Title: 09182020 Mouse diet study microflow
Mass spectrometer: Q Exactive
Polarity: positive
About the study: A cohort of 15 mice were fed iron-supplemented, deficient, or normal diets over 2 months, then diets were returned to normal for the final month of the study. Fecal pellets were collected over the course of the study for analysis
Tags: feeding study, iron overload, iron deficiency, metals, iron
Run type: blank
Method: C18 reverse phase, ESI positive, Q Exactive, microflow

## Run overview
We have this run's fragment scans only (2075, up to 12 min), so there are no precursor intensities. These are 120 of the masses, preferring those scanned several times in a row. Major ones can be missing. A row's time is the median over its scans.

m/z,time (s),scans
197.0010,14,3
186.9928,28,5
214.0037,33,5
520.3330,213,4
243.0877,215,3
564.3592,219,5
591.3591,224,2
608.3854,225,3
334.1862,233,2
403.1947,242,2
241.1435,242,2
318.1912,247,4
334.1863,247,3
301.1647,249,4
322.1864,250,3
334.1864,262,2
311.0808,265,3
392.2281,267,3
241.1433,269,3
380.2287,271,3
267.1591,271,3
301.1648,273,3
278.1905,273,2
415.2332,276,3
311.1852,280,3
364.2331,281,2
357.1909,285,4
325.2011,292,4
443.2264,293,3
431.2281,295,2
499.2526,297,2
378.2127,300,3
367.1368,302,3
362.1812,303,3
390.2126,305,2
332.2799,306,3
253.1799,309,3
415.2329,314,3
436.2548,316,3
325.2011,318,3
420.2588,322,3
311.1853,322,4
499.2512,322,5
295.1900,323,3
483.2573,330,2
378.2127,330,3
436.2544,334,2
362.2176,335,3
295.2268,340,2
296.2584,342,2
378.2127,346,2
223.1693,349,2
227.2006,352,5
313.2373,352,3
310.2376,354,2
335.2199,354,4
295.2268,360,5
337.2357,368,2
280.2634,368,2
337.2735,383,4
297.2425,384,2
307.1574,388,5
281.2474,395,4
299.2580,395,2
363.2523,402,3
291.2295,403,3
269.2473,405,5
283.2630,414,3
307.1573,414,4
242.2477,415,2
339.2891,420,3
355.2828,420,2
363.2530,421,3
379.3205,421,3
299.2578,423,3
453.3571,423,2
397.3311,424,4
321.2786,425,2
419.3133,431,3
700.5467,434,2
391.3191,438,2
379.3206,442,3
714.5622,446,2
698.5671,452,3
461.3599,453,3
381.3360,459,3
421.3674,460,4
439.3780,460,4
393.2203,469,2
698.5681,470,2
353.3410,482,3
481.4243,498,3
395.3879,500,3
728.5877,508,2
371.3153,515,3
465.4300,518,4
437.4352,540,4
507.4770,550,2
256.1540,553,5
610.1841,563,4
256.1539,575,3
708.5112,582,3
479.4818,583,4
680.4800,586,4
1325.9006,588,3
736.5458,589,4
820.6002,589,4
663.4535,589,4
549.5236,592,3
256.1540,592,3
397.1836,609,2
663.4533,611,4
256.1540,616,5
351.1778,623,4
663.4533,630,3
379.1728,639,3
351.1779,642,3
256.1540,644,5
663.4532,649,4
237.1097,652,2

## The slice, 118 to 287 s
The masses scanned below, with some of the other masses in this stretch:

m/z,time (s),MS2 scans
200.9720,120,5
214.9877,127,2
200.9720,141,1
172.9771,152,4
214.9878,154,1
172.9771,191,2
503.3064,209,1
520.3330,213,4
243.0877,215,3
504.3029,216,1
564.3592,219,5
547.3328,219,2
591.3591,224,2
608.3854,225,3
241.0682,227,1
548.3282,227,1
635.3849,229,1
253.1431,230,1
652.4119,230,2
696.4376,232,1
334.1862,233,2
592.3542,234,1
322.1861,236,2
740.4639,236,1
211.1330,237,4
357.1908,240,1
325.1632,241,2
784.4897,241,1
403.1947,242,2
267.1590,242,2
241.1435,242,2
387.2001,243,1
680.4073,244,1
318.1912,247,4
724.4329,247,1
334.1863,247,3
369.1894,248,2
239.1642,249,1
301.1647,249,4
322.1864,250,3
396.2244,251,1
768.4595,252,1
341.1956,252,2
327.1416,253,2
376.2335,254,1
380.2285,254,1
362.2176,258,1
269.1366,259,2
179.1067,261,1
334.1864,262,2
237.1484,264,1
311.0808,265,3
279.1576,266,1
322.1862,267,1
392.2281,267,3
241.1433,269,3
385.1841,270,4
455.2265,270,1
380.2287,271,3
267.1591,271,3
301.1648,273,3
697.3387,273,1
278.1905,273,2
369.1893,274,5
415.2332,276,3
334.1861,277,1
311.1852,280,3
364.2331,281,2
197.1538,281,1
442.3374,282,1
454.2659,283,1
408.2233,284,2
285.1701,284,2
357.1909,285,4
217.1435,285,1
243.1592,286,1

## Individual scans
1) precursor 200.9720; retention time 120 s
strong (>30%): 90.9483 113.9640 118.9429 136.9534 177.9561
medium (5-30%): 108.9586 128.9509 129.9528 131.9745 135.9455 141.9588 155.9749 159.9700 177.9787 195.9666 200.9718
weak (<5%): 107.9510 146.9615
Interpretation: Likely inorganic or metal-containing ion.

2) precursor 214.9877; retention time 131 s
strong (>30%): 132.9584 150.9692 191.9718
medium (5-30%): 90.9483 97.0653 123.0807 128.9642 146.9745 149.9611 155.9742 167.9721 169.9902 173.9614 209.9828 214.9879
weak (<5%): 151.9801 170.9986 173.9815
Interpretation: Likely inorganic or metal-containing ion.

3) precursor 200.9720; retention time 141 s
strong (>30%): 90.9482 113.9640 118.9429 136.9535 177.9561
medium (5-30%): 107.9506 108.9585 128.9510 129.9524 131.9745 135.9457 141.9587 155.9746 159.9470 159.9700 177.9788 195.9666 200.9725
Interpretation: Likely inorganic or metal-containing ion.

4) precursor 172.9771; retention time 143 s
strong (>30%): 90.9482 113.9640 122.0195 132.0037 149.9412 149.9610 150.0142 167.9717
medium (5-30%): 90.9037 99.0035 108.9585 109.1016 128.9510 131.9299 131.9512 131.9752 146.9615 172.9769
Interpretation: Likely inorganic or metal-containing ion.

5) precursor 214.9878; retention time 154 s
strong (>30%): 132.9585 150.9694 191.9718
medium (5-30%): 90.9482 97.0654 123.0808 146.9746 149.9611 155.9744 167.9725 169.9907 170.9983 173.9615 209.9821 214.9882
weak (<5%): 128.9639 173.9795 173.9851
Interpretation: Likely inorganic or metal-containing ion.

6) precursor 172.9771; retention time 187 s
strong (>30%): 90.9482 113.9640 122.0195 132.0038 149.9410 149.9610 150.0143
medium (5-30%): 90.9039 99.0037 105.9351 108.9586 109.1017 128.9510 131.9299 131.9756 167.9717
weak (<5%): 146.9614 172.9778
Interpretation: Likely inorganic or metal-containing ion.

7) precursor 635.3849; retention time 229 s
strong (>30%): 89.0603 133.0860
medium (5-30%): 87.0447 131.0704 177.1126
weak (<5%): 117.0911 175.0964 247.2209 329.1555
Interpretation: Likely HO-PEG14-OH, OCCOCCOCCOCCOCCOCCOCCOCCOCCOCCOCCOCCOCCOCCO (C28H58O15, [M+H]+). Class: Organooxygen compounds.
Peaks: 87.0447 = C4H7O2+; 89.0603 = C4H9O2+ from *CCOCCO; 131.0704 = C6H11O3+; 133.0860 = C6H13O3+ from *CCOCCOCCO; 177.1126 = C8H17O4+ from *CCOCCOCCOCCO
Possible structures for C28H58O15 [M+H]+ (probability): HO-PEG14-OH, OCCOCCOCCOCCOCCOCCOCCOCCOCCOCCOCCOCCOCCOCCO 0.83; something else 0.17

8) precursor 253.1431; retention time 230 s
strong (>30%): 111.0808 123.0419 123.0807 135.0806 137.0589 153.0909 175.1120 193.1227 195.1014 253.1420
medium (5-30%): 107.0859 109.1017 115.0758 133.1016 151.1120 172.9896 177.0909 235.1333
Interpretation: Losses from the precursor: H2O to 235.1333, C2H4O2 to 193.1227, C6H10O4 to 107.0859. By mass alone: 151.1120 C10H15O+, 135.0806 C9H11O+, 133.1016 C10H13+, 115.0758 C6H11O2+, 111.0808 C7H11O+, 109.1017 C8H13+, 107.0859 C8H11+.

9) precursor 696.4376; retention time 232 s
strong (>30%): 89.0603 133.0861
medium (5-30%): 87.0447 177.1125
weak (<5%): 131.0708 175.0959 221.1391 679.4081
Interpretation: Likely HO-PEG15-OH, OCCOCCOCCOCCOCCOCCOCCOCCOCCOCCOCCOCCOCCOCCOCCO (C30H62O16, [M+NH4]+). Class: Organooxygen compounds.
Peaks: 87.0447 = C4H7O2+; 89.0603 = C4H9O2+ from *CCOCCO; 131.0708 = C6H11O3+; 133.0861 = C6H13O3+ from *CCOCCOCCO; 177.1125 = C8H17O4+ from *CCOCCOCCOCCO
Possible structures for C30H62O16 [M+NH4]+ (probability): HO-PEG15-OH, OCCOCCOCCOCCOCCOCCOCCOCCOCCOCCOCCOCCOCCOCCOCCO 0.89; something else 0.11

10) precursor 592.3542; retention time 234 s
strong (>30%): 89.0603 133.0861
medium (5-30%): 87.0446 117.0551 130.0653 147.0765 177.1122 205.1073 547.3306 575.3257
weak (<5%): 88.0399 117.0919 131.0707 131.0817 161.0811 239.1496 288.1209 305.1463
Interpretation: Likely formula C25H50O14 ([M+NH4]+, ion C25H54NO14+). Class: Carboxylic acids and derivatives.
Peaks: 87.0446 = C4H7O2+; 89.0603 = C4H9O2+; 117.0551 = C5H9O3+; 133.0861 = C6H13O3+; 177.1122 = C8H17O4+; 205.1073 = C9H17O5+
Possible structures for C25H50O14 [M+NH4]+ (probability): O=C(O)CCOCCOCCOCCOCCOCCOCCOCCOCCOCCOCCOCCO 0.13; O=COCCOCCOCCOCCOCCOCCOCCOCCOCCOCCOCCOCCO (in silico) 0.12; COC(=O)COCCOCCOCCOCCOCCOCCOCCOCCOCCOCCOCCO 0.09; something else 0.66

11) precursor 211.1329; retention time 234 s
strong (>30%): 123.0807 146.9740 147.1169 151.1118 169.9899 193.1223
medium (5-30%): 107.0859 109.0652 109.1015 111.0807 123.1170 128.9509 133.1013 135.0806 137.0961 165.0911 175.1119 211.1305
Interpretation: Likely formula C12H18O3 ([M+H]+, ion C12H19O3+).
Peaks: 107.0859 = C8H11+; 109.0652 = C7H9O+; 109.1015 = C8H13+; 111.0807 = C7H11O+; 133.1013 = C10H13+ (loss of C2H6O3); 135.0806 = C9H11O+ (loss of C3H8O2); 147.1169 = C11H15+ (loss of CH2O2 + H2O); 151.1118 = C10H15O+ (loss of C2H4O2); 165.0911 = C10H13O2+ (loss of C2H6O); 175.1119 = C12H15O+ (loss of 2 H2O); 193.1223 = C12H17O2+ (loss of H2O)

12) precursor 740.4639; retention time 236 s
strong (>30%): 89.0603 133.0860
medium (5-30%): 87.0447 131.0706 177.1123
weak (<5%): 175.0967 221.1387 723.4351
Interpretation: Likely HO-PEG16-OH, OCCOCCOCCOCCOCCOCCOCCOCCOCCOCCOCCOCCOCCOCCOCCOCCO (C32H66O17, [M+NH4]+). Class: Organooxygen compounds.
Peaks: 87.0447 = C4H7O2+; 89.0603 = C4H9O2+ from *CCOCCO; 131.0706 = C6H11O3+; 133.0860 = C6H13O3+ from *CCOCCOCCO; 177.1123 = C8H17O4+ from *CCOCCOCCOCCO
Possible structures for C32H66O17 [M+NH4]+ (probability): HO-PEG16-OH, OCCOCCOCCOCCOCCOCCOCCOCCOCCOCCOCCOCCOCCOCCOCCOCCO 0.84; something else 0.16

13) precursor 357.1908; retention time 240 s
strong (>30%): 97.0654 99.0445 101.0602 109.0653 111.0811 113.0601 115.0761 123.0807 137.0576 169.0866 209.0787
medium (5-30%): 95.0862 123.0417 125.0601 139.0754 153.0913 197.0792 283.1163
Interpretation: Formula candidates: C18H29O7+, score 0.61. If right, neutral C18H28O7, [M+H]+. Under C18H29O7+: peaks explained: 169.0866 C9H13O3+, 153.0913 C9H13O2+, 139.0754 C8H11O2+, 125.0601 C7H9O2+, 115.0761 C6H11O2+, 113.0601 C6H9O2+, 111.0811 C7H11O+, 109.0653 C7H9O+, 101.0602 C5H9O2+, 99.0445 C5H7O2+, 97.0654 C6H9O+, 95.0862 C7H11+.

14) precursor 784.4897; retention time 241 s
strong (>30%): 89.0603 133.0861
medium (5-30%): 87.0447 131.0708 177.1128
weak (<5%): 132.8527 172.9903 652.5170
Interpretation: Likely HO-PEG17-OH, OCCOCCOCCOCCOCCOCCOCCOCCOCCOCCOCCOCCOCCOCCOCCOCCOCCO (C34H70O18, [M+NH4]+). Class: Organooxygen compounds.
Peaks: 87.0447 = C4H7O2+; 89.0603 = C4H9O2+ from *CCOCCO; 131.0708 = C6H11O3+; 133.0861 = C6H13O3+ from *CCOCCOCCO; 177.1128 = C8H17O4+ from *CCOCCOCCOCCO
Possible structures for C34H70O18 [M+NH4]+ (probability): HO-PEG17-OH, OCCOCCOCCOCCOCCOCCOCCOCCOCCOCCOCCOCCOCCOCCOCCOCCOCCO 0.87; something else 0.13

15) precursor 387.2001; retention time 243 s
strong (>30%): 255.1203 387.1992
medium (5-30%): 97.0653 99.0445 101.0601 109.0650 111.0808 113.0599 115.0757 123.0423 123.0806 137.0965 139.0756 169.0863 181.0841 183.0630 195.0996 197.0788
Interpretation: By mass alone: 115.0757 C6H11O2+, 113.0599 C6H9O2+, 111.0808 C7H11O+, 109.0650 C7H9O+, 101.0601 C5H9O2+, 99.0445 C5H7O2+, 97.0653 C6H9O+.

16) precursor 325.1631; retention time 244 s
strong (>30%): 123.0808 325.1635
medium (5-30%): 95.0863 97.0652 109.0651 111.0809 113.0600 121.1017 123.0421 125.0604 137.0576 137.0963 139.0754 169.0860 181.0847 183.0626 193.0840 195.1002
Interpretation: Ion formula probably C15H26NaO6+. This ion alone may not settle the call.
Peaks: 95.0863 = C7H11+; 97.0652 = C6H9O+; 109.0651 = C7H9O+; 111.0809 = C7H11O+; 113.0600 = C6H9O2+; 125.0604 = C7H9O2+; 137.0576 = C6H10NaO2+; 139.0754 = C8H11O2+; 169.0860 = C9H13O3+; 181.0847 = C8H14NaO3+; 183.0626 = C7H12NaO4+; 193.0840 = C9H14NaO3+; 195.1002 = C9H16NaO3+; 325.1635 = C15H26NaO6+ precursor

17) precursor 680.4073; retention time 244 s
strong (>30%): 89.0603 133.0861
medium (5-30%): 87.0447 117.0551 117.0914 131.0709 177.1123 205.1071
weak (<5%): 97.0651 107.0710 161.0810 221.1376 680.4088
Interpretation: Likely formula C29H58O16 ([M+NH4]+, ion C29H62NO16+). Class: Carboxylic acids and derivatives.
Peaks: 87.0447 = C4H7O2+; 89.0603 = C4H9O2+; 117.0551 = C5H9O3+; 117.0914 = C6H13O2+; 131.0709 = C6H11O3+; 133.0861 = C6H13O3+; 177.1123 = C8H17O4+; 205.1071 = C9H17O5+; 680.4088 = C29H62NO16+ precursor
Possible structures for C29H58O16 [M+NH4]+ (probability): O=C(O)CCOCCOCCOCCOCCOCCOCCOCCOCCOCCOCCOCCOCCOCCO 0.21; COC(=O)COCCOCCOCCOCCOCCOCCOCCOCCOCCOCCOCCOCCOCCO 0.11; O=COCCOCCOCCOCCOCCOCCOCCOCCOCCOCCOCCOCCOCCOCCO (in silico) 0.04; something else 0.64

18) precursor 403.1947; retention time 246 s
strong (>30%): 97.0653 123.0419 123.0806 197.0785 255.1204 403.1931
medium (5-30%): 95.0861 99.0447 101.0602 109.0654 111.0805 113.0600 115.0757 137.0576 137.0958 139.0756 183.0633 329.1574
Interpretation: By mass alone: 115.0757 C6H11O2+, 113.0600 C6H9O2+, 109.0654 C7H9O+, 101.0602 C5H9O2+, 99.0447 C5H7O2+, 97.0653 C6H9O+, 95.0861 C7H11+.

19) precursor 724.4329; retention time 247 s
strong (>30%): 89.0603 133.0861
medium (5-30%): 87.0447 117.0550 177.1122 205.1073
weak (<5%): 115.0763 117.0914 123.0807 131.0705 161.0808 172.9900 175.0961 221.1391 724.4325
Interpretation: Likely formula C31H62O17 ([M+NH4]+, ion C31H66NO17+). Class: Carboxylic acids and derivatives.
Peaks: 87.0447 = C4H7O2+; 89.0603 = C4H9O2+; 117.0550 = C5H9O3+; 117.0914 = C6H13O2+; 133.0861 = C6H13O3+; 177.1122 = C8H17O4+; 205.1073 = C9H17O5+; 724.4325 = C31H66NO17+ precursor

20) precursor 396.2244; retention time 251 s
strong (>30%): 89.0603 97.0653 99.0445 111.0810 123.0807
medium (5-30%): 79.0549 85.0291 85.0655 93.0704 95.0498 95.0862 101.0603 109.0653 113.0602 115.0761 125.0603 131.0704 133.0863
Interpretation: By mass alone: 133.0863 C6H13O3+, 131.0704 C6H11O3+, 125.0603 C7H9O2+, 115.0761 C6H11O2+, 113.0602 C6H9O2+, 111.0810 C7H11O+, 109.0653 C7H9O+, 101.0603 C5H9O2+, 99.0445 C5H7O2+, 97.0653 C6H9O+, 95.0862 C7H11+, 95.0498 C6H7O+, 93.0704 C7H9+, 89.0603 C4H9O2+, 85.0655 C5H9O+, 85.0291 C4H5O2+, 79.0549 C6H7+.

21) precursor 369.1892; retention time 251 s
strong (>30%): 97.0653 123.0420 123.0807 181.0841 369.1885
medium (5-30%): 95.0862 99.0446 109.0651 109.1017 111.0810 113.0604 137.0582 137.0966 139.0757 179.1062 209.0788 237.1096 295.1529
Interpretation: By mass alone: 113.0604 C6H9O2+, 111.0810 C7H11O+, 109.1017 C8H13+, 109.0651 C7H9O+, 99.0446 C5H7O2+, 97.0653 C6H9O+, 95.0862 C7H11+.

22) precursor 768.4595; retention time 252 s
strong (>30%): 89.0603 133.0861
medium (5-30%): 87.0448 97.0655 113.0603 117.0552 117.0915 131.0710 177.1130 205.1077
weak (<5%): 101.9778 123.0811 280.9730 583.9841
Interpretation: Likely formula C33H66O18 ([M+NH4]+, ion C33H70NO18+).
Peaks: 87.0448 = C4H7O2+; 89.0603 = C4H9O2+; 97.0655 = C6H9O+; 113.0603 = C6H9O2+; 117.0552 = C5H9O3+; 117.0915 = C6H13O2+; 131.0710 = C6H11O3+; 133.0861 = C6H13O3+; 177.1130 = C8H17O4+; 205.1077 = C9H17O5+
Possible structures for C33H66O18 [M+NH4]+ (probability): O=C(O)CCOCCOCCOCCOCCOCCOCCOCCOCCOCCOCCOCCOCCOCCOCCOCCO 0.18; COC(=O)COCCOCCOCCOCCOCCOCCOCCOCCOCCOCCOCCOCCOCCOCCOCCO 0.14; something else 0.68

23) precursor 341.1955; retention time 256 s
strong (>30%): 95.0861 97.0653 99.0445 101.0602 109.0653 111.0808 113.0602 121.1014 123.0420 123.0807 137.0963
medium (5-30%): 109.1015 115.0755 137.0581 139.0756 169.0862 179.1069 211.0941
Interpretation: Ion formula probably C18H29O6+.
Peaks: 95.0861 = C7H11+; 97.0653 = C6H9O+; 99.0445 = C5H7O2+; 101.0602 = C5H9O2+; 109.0653 = C7H9O+; 109.1015 = C8H13+; 111.0808 = C7H11O+; 113.0602 = C6H9O2+; 115.0755 = C6H11O2+; 139.0756 = C8H11O2+; 169.0862 = C9H13O3+; 179.1069 = C11H15O2+

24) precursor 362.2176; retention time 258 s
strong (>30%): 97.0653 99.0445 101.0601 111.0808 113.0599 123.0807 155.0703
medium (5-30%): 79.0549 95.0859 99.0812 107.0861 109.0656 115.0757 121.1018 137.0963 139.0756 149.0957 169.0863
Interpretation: Likely formula C17H28O7 ([M+NH4]+, ion C17H32NO7+).
Peaks: 79.0549 = C6H7+; 95.0859 = C7H11+; 97.0653 = C6H9O+; 99.0445 = C5H7O2+; 99.0812 = C6H11O+; 101.0601 = C5H9O2+; 107.0861 = C8H11+; 109.0656 = C7H9O+; 111.0808 = C7H11O+; 113.0599 = C6H9O2+; 115.0757 = C6H11O2+; 139.0756 = C8H11O2+; 149.0957 = C10H13O+; 155.0703 = C8H11O3+; 169.0863 = C9H13O3+

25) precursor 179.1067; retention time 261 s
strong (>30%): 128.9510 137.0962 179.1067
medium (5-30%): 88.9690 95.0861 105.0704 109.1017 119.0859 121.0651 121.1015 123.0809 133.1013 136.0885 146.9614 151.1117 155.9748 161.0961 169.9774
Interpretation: Likely formula C11H14O2 ([M+H]+, ion C11H15O2+).
Peaks: 95.0861 = C7H11+ (loss of C4H4O2); 105.0704 = C8H9+ (loss of C3H6O2); 109.1017 = C8H13+ (loss of C3H2O2); 119.0859 = C9H11+ (loss of C2H4O2); 121.0651 = C8H9O+ (loss of C3H6O); 133.1013 = C10H13+ (loss of CH2O2); 151.1117 = C10H15O+ (loss of CO); 161.0961 = C11H13O+ (loss of H2O); 179.1067 = C11H15O2+ precursor

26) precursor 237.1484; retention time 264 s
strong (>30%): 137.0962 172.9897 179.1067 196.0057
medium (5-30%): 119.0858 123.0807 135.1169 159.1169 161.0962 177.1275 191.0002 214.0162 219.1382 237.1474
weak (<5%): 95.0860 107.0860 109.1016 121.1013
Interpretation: Likely formula C14H20O3 ([M+H]+, ion C14H21O3+).

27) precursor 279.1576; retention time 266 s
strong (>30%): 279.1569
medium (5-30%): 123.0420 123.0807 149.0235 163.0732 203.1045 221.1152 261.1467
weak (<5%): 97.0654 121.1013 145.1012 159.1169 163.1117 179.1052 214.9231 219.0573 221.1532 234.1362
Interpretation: Losses from the precursor: CH3NO to 234.1362. By mass alone: 159.1169 C12H15+, 145.1012 C11H13+, 97.0654 C6H9O+. Formula candidates: C14H24NaO4+, score 0.10.

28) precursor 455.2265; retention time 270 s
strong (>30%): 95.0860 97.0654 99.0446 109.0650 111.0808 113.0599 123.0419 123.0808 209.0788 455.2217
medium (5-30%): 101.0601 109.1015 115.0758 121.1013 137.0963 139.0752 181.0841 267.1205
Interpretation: By mass alone: 115.0758 C6H11O2+, 113.0599 C6H9O2+, 111.0808 C7H11O+, 109.1015 C8H13+, 109.0650 C7H9O+, 101.0601 C5H9O2+, 99.0446 C5H7O2+, 97.0654 C6H9O+, 95.0860 C7H11+. Formula candidates: C21H36NaO9+, score 0.09.

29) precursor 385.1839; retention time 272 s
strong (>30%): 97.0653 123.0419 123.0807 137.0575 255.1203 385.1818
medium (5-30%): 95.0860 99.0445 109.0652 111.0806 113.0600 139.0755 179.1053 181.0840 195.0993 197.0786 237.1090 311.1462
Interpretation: Likely formula C17H30O8 ([M+Na]+, ion C17H30NaO8+). This ion alone may not settle the call.
Peaks: 95.0860 = C7H11+; 97.0653 = C6H9O+; 99.0445 = C5H7O2+; 109.0652 = C7H9O+; 111.0806 = C7H11O+; 113.0600 = C6H9O2+; 137.0575 = C6H10NaO2+; 139.0755 = C8H11O2+; 179.1053 = C9H16NaO2+; 181.0840 = C8H14NaO3+; 195.0993 = C9H16NaO3+; 197.0786 = C8H14NaO4+; 255.1203 = C11H20NaO5+; 385.1818 = C17H30NaO8+ precursor

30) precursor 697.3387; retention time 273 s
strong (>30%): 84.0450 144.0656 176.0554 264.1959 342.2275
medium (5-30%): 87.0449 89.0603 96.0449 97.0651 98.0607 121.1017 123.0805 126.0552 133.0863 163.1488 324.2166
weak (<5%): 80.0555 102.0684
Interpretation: By mass alone: 163.1488 C12H19+, 144.0656 C6H10NO3+, 133.0863 C6H13O3+, 126.0552 C6H8NO2+, 98.0607 C5H8NO+, 97.0651 C6H9O+, 96.0449 C5H6NO+, 89.0603 C4H9O2+, 87.0449 C4H7O2+, 84.0450 C4H6NO+. Formula candidates: C30H53N2O16+, score 0.21.

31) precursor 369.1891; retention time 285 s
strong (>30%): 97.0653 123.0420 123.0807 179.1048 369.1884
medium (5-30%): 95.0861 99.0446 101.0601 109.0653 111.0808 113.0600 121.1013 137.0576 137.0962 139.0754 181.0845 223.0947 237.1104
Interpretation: Likely formula C17H30O7 ([M+Na]+, ion C17H30NaO7+). A better scan would help confirm this.
Peaks: 95.0861 = C7H11+; 97.0653 = C6H9O+; 99.0446 = C5H7O2+; 101.0601 = C5H9O2+; 109.0653 = C7H9O+; 111.0808 = C7H11O+; 113.0600 = C6H9O2+; 137.0576 = C6H10NaO2+; 139.0754 = C8H11O2+; 179.1048 = C9H16NaO2+; 181.0845 = C8H14NaO3+; 223.0947 = C10H16NaO4+; 237.1104 = C11H18NaO4+; 369.1884 = C17H30NaO7+ precursor

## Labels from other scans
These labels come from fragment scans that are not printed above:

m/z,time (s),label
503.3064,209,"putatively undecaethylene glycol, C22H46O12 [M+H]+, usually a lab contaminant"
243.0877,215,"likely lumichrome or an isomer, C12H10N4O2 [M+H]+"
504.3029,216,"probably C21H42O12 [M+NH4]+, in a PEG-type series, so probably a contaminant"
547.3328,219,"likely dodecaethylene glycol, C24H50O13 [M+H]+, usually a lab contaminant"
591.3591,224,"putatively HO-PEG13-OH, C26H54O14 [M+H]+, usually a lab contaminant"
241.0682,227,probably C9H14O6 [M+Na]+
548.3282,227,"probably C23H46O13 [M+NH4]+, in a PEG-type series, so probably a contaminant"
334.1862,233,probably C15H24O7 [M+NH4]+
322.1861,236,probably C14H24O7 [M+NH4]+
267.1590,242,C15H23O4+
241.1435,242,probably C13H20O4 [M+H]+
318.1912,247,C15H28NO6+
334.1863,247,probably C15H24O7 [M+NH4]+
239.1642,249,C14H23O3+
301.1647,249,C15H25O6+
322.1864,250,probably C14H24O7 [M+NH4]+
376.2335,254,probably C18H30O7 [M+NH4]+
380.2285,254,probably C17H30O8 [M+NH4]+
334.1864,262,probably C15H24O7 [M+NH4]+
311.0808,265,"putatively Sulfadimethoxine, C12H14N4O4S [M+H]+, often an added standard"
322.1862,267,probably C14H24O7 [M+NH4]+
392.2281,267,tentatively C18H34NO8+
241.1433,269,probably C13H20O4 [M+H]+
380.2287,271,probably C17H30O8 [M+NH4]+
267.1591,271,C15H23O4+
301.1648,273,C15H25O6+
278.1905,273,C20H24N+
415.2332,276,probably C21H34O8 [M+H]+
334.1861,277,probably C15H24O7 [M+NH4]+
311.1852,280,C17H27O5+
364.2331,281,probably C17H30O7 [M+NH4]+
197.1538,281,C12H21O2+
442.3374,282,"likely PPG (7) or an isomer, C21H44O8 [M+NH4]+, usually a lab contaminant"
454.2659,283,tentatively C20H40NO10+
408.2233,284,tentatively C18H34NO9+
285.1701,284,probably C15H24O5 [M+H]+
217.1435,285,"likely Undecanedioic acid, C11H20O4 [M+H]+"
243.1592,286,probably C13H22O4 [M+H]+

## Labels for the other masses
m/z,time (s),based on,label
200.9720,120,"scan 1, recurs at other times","probably an inorganic or metal-containing ion (perhaps background, or a peak's tail)"
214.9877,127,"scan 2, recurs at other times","probably an inorganic or metal-containing ion (perhaps background, or a peak's tail)"
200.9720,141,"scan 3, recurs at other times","probably an inorganic or metal-containing ion (perhaps background, or a peak's tail)"
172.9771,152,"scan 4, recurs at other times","probably an inorganic or metal-containing ion (perhaps background, or a peak's tail)"
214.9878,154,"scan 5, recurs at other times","probably an inorganic or metal-containing ion (perhaps background, or a peak's tail)"
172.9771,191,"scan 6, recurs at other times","probably an inorganic or metal-containing ion (perhaps background, or a peak's tail)"
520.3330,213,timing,"probably [M+NH4]+ of the molecule that gives 503.3064 (putatively undecaethylene glycol), usually a lab contaminant"
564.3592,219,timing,"probably [M+NH4]+ of the molecule that gives 547.3328 (likely dodecaethylene glycol), usually a lab contaminant"
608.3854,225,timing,"probably [M+NH4]+ of the molecule that gives 591.3591 (putatively HO-PEG13-OH), usually a lab contaminant"
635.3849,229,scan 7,"likely HO-PEG14-OH, C28H58O15 [M+H]+, usually a lab contaminant"
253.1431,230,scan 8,unassigned
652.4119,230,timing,"probably [M+NH4]+ of the molecule that gives 635.3849 (likely HO-PEG14-OH), usually a lab contaminant"
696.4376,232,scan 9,"likely HO-PEG15-OH, C30H62O16 [M+NH4]+, usually a lab contaminant"
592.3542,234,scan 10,"probably C25H50O14 [M+NH4]+, in a PEG-type series, so probably a contaminant"
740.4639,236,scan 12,"likely HO-PEG16-OH, C32H66O17 [M+NH4]+, usually a lab contaminant"
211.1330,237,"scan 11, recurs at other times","probably C12H18O3 [M+H]+ (perhaps background, or a peak's tail)"
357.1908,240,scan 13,unassigned
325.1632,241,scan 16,tentatively C15H26NaO6+
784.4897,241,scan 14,"likely HO-PEG17-OH, C34H70O18 [M+NH4]+, usually a lab contaminant"
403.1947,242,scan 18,unassigned
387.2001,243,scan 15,unassigned
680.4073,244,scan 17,"probably C29H58O16 [M+NH4]+, in a PEG-type series, so probably a contaminant"
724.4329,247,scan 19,"probably C31H62O17 [M+NH4]+, in a PEG-type series, so probably a contaminant"
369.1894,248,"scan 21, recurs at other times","unassigned (perhaps background, or a peak's tail)"
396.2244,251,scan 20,unassigned
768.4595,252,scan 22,"probably C33H66O18 [M+NH4]+, in a PEG-type series, so probably a contaminant"
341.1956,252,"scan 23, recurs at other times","tentatively C18H29O6+ (perhaps background, or a peak's tail)"
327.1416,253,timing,probably [M+Na]+ of the molecule that gives 322.1864 (C14H24O7)
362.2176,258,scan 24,probably C17H28O7 [M+NH4]+
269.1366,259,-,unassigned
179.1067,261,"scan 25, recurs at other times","probably C11H14O2 [M+H]+ (perhaps background, or a peak's tail)"
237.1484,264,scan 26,probably C14H20O3 [M+H]+
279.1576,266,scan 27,unassigned
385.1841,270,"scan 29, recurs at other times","probably C17H30O8 [M+Na]+ (perhaps background, or a peak's tail)"
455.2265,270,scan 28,unassigned
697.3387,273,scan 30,unassigned
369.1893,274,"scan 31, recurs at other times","probably C17H30O7 [M+Na]+ (perhaps background, or a peak's tail)"
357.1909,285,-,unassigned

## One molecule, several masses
- At 209 s, 2 masses probably come from one molecule, putatively undecaethylene glycol (C22H46O12), usually a lab contaminant: 503.3064 [M+H]+ and 520.3330 [M+NH4]+.
- At 219 s, 2 masses probably come from one molecule, likely dodecaethylene glycol (C24H50O13), usually a lab contaminant: 547.3328 [M+H]+ and 564.3592 [M+NH4]+.
- At 224 s, 2 masses probably come from one molecule, putatively HO-PEG13-OH (C26H54O14), usually a lab contaminant: 591.3591 [M+H]+ and 608.3854 [M+NH4]+.
- At 229 s, 2 masses probably come from one molecule, likely HO-PEG14-OH (C28H58O15), usually a lab contaminant: 635.3849 [M+H]+ and 652.4119 [M+NH4]+.
- At 250 s, 2 masses probably come from one molecule, C14H24O7: 322.1864 [M+NH4]+ and 327.1416 [M+Na]+.